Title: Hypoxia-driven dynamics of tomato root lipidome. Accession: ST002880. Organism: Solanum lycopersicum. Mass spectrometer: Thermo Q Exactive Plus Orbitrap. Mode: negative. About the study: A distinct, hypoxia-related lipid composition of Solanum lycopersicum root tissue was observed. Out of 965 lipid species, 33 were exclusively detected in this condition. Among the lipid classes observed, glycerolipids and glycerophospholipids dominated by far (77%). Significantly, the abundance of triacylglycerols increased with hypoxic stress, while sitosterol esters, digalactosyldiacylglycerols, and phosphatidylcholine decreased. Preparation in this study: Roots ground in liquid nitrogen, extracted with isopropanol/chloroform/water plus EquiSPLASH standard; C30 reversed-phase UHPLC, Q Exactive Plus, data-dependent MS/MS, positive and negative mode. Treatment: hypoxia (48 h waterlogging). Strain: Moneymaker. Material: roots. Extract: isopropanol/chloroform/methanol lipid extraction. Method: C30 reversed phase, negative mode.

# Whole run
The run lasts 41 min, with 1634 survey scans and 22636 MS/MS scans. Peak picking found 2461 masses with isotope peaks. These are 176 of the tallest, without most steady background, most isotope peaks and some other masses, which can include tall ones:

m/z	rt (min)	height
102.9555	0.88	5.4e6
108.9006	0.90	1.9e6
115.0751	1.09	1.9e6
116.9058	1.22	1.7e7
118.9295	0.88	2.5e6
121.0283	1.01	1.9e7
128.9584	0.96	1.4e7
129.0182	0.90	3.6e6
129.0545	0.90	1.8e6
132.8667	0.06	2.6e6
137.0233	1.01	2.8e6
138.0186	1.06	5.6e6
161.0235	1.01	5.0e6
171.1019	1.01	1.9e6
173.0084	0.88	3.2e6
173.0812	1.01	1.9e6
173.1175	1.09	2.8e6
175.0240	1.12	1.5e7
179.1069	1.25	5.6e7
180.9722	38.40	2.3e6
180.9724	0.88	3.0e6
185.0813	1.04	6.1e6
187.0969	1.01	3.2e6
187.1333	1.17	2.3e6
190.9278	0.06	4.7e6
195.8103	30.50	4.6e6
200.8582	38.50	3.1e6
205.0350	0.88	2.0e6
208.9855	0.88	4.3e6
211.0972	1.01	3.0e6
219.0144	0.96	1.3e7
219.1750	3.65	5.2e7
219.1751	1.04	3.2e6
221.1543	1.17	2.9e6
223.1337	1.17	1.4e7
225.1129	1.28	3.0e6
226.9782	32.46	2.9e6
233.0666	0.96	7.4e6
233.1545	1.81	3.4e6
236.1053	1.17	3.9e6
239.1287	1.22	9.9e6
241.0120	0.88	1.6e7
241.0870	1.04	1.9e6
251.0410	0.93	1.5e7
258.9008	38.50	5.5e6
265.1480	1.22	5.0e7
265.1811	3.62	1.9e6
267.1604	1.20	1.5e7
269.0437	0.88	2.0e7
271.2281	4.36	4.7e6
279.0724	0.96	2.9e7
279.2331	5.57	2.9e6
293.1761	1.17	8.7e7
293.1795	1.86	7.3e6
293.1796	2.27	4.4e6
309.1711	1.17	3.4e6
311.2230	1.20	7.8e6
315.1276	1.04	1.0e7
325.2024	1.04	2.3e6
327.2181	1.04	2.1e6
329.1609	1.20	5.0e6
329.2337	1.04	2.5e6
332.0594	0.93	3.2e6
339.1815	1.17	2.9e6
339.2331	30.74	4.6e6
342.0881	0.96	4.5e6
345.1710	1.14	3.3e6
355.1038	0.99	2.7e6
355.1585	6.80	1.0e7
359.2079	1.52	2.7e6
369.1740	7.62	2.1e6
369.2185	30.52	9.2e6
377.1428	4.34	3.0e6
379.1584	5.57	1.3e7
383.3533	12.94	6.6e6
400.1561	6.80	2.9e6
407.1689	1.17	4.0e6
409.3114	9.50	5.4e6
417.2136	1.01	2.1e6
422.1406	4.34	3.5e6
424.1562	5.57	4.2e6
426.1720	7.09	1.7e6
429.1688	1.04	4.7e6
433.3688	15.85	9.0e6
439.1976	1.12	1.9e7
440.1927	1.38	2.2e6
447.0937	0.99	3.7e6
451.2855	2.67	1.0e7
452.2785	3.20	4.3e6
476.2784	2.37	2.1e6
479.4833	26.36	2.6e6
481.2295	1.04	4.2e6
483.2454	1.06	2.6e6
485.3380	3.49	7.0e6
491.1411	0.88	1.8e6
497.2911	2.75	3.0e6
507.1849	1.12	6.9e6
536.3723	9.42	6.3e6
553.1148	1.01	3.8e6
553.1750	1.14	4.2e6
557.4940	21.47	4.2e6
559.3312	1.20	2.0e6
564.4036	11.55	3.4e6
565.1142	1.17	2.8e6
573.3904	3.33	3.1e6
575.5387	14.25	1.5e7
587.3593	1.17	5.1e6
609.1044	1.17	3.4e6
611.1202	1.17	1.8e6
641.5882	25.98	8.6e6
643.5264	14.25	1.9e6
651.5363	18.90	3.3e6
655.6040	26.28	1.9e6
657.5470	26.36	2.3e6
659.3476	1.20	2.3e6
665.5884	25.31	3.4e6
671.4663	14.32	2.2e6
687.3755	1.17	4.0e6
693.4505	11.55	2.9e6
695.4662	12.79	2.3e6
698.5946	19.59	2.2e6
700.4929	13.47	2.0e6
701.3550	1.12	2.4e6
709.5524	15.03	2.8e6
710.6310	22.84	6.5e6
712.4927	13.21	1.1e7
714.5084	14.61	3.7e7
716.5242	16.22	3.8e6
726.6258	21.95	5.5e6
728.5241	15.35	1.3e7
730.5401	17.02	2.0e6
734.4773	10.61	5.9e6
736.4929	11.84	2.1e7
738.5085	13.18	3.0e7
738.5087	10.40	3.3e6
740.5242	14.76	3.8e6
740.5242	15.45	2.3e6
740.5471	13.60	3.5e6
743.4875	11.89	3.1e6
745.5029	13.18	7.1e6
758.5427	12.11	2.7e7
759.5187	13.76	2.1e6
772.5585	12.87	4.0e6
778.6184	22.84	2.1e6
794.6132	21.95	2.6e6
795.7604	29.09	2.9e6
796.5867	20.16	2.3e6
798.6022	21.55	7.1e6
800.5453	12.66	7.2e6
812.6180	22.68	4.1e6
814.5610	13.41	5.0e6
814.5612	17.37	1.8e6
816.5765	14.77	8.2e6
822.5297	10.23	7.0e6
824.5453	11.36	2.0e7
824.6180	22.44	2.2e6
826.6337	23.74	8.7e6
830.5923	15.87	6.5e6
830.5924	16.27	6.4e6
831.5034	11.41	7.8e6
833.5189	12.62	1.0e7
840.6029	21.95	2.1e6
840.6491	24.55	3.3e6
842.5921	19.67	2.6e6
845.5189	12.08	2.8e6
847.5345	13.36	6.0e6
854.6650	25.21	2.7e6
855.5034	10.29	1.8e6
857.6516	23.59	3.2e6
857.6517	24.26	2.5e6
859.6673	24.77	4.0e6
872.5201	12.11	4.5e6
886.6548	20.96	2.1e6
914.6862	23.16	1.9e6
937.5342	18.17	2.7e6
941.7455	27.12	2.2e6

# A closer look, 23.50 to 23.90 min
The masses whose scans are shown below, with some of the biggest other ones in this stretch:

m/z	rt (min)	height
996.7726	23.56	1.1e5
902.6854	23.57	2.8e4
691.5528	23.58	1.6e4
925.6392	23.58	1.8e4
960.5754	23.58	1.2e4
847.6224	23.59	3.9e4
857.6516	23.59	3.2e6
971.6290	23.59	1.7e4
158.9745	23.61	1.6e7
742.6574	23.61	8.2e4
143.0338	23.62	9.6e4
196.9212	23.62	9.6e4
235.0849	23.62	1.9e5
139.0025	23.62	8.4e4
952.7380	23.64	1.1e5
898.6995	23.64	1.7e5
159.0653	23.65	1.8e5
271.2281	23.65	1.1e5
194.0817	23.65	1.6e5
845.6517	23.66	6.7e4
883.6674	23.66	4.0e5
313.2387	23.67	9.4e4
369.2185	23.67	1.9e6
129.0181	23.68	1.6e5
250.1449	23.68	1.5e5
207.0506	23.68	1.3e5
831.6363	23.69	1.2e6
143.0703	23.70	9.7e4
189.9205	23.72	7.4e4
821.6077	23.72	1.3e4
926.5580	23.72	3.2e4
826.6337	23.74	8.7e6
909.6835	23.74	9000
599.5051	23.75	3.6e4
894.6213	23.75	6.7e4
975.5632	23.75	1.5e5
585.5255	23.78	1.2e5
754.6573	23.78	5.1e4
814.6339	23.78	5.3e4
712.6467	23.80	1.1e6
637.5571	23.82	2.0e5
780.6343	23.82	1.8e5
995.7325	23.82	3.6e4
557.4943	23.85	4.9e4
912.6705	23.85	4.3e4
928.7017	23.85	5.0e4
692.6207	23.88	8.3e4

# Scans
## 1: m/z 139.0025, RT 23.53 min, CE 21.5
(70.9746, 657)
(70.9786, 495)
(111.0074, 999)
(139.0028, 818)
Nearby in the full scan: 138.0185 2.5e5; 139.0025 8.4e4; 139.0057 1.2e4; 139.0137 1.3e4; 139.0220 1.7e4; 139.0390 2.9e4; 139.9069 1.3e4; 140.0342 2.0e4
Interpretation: Reads as inorganic or metal-containing ion. This scan alone may not settle the call. Confidence 0.78.

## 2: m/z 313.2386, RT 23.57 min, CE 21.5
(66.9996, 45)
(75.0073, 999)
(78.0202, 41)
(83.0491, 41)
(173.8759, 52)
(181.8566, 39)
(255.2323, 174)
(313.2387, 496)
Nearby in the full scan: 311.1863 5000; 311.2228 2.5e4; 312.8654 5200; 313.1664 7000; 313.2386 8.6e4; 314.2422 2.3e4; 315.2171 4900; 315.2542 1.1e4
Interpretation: C18H33O4-; most likely C18H34O4 as [M-H]-. No structure assigned.

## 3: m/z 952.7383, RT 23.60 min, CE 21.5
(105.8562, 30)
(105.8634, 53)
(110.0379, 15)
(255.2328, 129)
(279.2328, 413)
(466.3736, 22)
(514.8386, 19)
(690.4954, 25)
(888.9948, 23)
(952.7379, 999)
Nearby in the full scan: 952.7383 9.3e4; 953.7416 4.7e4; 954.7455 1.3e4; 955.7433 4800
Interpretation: C55H103NO9P-; most likely C55H104NO9P as [M-H]-. No structure assigned. Confidence 0.96.
Ranked candidates for C55H104NO9P [M-H]-:
  CCCCCC=CCC=CCCCCCCCC(=O)OCC(COP(=O)(O)OCCNC(=O)CCCCCCCCCCCCCCC)OC(=O)CCCCCCCCCCCCCCC (0.19)
  CCCCCCC=CC=CCCCCCCCC(=O)OC(COC(=O)CCCCCCCCCCCCCCC)COP(=O)(O)OCCNC(=O)CCCCCCCCCCCCCCC (0.18)
  CCCCCC=CCC=CCCCCCCCC(=O)OCC(COP(=O)(O)OCCNC(=O)CCCCCCCCCCCCCCCCC)OC(=O)CCCCCCCCCCCCC (0.04)
  other (0.59)
Peak formulas, by exact mass:
  m/z 255.2328 C16H31O2-
  m/z 279.2328 C18H31O2-
  m/z 952.7379 C55H103NO9P- precursor

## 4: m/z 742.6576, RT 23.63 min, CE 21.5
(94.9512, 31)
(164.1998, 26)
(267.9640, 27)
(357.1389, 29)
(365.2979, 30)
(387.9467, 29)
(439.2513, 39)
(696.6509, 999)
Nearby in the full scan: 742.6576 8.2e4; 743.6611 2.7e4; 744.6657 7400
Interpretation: Ion formula C44H88NO7-; adduct and structure open. Confidence 0.92. Class: Sphingolipids.
Peak formulas, by exact mass:
  m/z 696.6509 C43H86NO5- loss of CH2O2

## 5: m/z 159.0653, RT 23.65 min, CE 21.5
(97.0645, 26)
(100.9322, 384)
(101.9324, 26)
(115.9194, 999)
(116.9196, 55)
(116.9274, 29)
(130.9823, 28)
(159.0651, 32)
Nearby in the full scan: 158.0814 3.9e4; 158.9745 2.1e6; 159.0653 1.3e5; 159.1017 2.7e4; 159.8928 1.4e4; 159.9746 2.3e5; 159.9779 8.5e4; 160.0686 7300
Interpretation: Reads as inorganic or metal-containing ion. Confidence 0.80. The spectrum may be mixed.

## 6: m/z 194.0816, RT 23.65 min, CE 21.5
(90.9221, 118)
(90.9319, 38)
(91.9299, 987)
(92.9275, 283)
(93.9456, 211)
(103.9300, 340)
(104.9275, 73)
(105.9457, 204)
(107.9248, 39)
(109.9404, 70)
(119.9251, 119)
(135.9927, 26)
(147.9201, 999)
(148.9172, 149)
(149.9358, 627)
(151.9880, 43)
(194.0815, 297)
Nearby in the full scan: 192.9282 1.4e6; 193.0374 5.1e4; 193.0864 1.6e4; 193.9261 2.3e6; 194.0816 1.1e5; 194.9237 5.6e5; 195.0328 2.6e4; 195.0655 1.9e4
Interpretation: Reads as inorganic or metal-containing ion. Confidence 0.80. The spectrum may be mixed.

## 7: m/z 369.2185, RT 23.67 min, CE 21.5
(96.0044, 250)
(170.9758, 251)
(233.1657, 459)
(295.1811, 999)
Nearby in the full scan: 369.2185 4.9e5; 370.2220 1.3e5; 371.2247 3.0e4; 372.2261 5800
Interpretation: Best ion formula, uncertain: C22H29N2O3-. Confidence 0.62.
Peak formulas, by exact mass:
  m/z 233.1657 C14H21N2O-
  m/z 295.1811 C19H23N2O- loss of C3H6O2

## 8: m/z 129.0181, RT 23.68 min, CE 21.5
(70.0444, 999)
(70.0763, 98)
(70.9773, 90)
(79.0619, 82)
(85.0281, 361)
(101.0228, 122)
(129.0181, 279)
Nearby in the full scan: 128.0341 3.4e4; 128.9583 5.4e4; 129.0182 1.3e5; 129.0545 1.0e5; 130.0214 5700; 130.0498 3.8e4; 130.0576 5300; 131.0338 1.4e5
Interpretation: Reads as inorganic or metal-containing ion. This scan alone may not settle the call. Confidence 0.78. The spectrum may be mixed.

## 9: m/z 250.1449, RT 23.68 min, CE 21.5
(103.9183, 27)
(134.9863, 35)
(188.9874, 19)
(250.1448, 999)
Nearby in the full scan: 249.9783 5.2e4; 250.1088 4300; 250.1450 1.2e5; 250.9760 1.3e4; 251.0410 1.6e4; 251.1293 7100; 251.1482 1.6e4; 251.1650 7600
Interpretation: Reads as inorganic or metal-containing ion. This scan alone may not settle the call. Confidence 0.78.

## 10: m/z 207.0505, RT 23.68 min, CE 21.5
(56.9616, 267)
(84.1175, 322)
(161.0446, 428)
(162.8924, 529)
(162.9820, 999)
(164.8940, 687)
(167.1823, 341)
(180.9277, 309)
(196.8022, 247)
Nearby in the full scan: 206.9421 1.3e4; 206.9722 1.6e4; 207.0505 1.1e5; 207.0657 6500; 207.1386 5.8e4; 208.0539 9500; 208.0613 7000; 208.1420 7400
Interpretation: Reads as inorganic or metal-containing ion. This scan alone may not settle the call. Confidence 0.78. The spectrum may be mixed.

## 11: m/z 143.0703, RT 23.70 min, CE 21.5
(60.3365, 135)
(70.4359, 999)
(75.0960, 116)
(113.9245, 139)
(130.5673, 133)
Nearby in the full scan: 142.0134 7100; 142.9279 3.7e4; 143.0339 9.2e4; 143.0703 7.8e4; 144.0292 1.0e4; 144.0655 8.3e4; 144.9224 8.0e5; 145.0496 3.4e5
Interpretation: Reads as inorganic or metal-containing ion. This scan alone may not settle the call. Confidence 0.78. The spectrum may be mixed.

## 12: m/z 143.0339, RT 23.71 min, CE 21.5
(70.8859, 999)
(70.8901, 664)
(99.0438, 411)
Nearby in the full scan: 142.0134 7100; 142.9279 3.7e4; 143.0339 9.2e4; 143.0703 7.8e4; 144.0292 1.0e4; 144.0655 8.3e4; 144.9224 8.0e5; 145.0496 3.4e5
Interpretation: Reads as inorganic or metal-containing ion. This scan alone may not settle the call. Confidence 0.78. The spectrum may be mixed.

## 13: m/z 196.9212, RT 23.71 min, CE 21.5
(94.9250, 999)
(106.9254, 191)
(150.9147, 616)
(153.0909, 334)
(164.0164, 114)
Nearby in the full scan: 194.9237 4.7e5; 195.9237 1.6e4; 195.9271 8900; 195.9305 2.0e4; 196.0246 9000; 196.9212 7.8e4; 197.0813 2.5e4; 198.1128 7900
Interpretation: Reads as inorganic or metal-containing ion. Confidence 0.80.

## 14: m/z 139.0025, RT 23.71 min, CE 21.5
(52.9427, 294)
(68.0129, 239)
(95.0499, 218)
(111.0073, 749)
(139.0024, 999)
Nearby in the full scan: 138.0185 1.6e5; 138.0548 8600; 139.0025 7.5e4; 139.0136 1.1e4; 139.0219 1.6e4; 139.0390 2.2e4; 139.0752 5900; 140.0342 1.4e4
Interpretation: Reads as inorganic or metal-containing ion. This scan alone may not settle the call. Confidence 0.78.

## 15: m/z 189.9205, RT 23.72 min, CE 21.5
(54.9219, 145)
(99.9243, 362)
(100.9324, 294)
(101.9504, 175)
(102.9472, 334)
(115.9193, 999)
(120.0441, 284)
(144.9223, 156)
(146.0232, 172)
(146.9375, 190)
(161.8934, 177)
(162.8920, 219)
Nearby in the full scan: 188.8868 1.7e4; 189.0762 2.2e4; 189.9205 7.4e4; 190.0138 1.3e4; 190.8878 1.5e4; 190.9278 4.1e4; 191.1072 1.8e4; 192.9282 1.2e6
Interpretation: Reads as inorganic or metal-containing ion. Confidence 0.80.

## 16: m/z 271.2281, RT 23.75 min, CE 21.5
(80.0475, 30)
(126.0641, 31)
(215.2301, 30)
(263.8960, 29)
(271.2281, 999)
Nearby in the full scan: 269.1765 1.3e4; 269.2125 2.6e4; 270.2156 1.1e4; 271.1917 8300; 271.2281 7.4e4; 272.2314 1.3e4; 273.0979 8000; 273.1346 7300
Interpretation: Best ion formula, uncertain: C16H31O3-.

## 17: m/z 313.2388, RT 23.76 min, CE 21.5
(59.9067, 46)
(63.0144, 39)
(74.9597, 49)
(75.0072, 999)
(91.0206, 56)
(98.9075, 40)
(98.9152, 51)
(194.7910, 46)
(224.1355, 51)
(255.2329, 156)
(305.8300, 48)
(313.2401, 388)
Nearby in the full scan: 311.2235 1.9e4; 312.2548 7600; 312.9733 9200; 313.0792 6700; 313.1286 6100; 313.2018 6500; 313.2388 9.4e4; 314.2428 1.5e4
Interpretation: C18H33O4-; most likely C18H34O4 as [M-H]-. No structure assigned. Much of the strong signal is not assigned to this ion.

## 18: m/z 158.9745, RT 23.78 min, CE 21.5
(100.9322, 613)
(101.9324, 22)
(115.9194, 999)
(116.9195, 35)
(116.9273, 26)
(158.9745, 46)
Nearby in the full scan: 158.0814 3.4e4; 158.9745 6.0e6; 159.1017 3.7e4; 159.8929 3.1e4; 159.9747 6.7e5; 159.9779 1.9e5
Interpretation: Reads as inorganic or metal-containing ion. Confidence 0.80.

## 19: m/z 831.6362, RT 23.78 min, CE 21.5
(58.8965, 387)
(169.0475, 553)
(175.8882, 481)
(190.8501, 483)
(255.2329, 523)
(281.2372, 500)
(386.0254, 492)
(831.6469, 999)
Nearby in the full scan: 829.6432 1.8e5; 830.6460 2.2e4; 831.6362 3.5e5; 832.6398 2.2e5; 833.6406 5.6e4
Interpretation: Best ion formula, uncertain: C50H87O9-. This scan alone may not settle the call. Much of the strong signal is not assigned to this ion.

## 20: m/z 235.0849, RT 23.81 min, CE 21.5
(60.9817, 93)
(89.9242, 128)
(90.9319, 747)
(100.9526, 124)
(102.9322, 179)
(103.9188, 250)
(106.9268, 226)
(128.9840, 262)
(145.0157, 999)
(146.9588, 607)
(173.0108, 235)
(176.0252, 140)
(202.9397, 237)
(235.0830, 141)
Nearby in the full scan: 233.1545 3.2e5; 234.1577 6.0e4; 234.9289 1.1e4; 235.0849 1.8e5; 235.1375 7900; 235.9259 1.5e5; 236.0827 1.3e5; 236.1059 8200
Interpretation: Reads as inorganic or metal-containing ion. This scan alone may not settle the call. Confidence 0.78.

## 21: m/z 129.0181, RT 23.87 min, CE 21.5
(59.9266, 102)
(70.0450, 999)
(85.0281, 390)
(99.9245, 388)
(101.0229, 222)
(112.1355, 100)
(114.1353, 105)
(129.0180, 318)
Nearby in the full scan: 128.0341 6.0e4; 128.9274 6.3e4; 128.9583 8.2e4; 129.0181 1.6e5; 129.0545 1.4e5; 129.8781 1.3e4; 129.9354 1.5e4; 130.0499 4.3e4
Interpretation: Reads as inorganic or metal-containing ion. This scan alone may not settle the call. Confidence 0.78. The spectrum may be mixed.

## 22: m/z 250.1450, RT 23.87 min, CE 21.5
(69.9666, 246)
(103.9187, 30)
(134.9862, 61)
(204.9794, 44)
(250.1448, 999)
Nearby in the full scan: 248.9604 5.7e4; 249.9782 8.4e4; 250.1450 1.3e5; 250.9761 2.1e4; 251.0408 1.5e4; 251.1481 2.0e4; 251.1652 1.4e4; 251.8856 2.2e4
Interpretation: Reads as inorganic or metal-containing ion. This scan alone may not settle the call. Confidence 0.78.

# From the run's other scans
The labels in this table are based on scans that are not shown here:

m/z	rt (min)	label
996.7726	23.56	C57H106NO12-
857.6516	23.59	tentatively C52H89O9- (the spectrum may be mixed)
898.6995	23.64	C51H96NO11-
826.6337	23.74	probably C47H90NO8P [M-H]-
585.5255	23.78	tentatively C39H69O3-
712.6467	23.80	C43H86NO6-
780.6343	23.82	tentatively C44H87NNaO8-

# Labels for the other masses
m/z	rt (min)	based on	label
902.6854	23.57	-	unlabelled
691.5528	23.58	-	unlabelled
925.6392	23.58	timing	probably [M+HCOO+HCOONa]- of the molecule that gives 857.6516 (tentatively C51H88O7)
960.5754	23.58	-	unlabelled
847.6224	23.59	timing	probably [M+Cl]- of the molecule that gives 857.6516 (tentatively C51H88O7)
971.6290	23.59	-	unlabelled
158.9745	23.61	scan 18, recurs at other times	probably an inorganic or metal-containing ion (perhaps background, or a peak's tail)
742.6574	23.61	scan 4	C44H88NO7-
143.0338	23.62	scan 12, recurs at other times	probably an inorganic or metal-containing ion (perhaps background, or a peak's tail)
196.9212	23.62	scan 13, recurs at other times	probably an inorganic or metal-containing ion (perhaps background, or a peak's tail)
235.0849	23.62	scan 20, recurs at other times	probably an inorganic or metal-containing ion (perhaps background, or a peak's tail)
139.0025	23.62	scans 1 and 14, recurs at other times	probably an inorganic or metal-containing ion (perhaps background, or a peak's tail)
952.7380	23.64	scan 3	probably C55H104NO9P [M-H]-
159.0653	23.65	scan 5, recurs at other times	probably an inorganic or metal-containing ion (perhaps background, or a peak's tail)
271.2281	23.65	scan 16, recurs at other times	tentatively C16H31O3- (perhaps background, or a peak's tail)
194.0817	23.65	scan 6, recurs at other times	probably an inorganic or metal-containing ion (perhaps background, or a peak's tail)
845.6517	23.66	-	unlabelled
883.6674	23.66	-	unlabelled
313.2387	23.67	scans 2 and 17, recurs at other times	probably C18H34O4 [M-H]- (perhaps background, or a peak's tail)
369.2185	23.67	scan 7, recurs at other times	tentatively C22H29N2O3- (perhaps background, or a peak's tail)
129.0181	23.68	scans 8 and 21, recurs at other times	probably an inorganic or metal-containing ion (perhaps background, or a peak's tail)
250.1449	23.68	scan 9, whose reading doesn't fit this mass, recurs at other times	unlabelled (perhaps background, or a peak's tail)
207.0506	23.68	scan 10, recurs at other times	probably an inorganic or metal-containing ion (perhaps background, or a peak's tail)
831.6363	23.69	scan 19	tentatively C50H87O9- (the spectrum may be mixed)
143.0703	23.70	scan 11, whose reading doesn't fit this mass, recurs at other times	unlabelled (perhaps background, or a peak's tail)
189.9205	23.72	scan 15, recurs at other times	probably an inorganic or metal-containing ion (perhaps background, or a peak's tail)
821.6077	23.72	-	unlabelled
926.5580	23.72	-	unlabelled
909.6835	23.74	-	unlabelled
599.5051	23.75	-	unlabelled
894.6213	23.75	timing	probably [M-H+HCOONa]- of the molecule that gives 826.6337 (C47H90NO8P)
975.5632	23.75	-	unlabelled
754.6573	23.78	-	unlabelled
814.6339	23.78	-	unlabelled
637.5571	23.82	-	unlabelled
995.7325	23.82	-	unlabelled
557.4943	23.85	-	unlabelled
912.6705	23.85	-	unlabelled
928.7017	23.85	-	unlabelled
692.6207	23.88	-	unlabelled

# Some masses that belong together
- At 23.59 min, 3 masses probably come from one molecule, C51H88O7: 857.6516 [M+HCOO]-, 847.6224 [M+Cl]- and 925.6392 [M+HCOO+HCOONa]-.
- At 23.74 min, 2 masses probably come from one molecule, C47H90NO8P: 826.6337 [M-H]- and 894.6213 [M-H+HCOONa]-.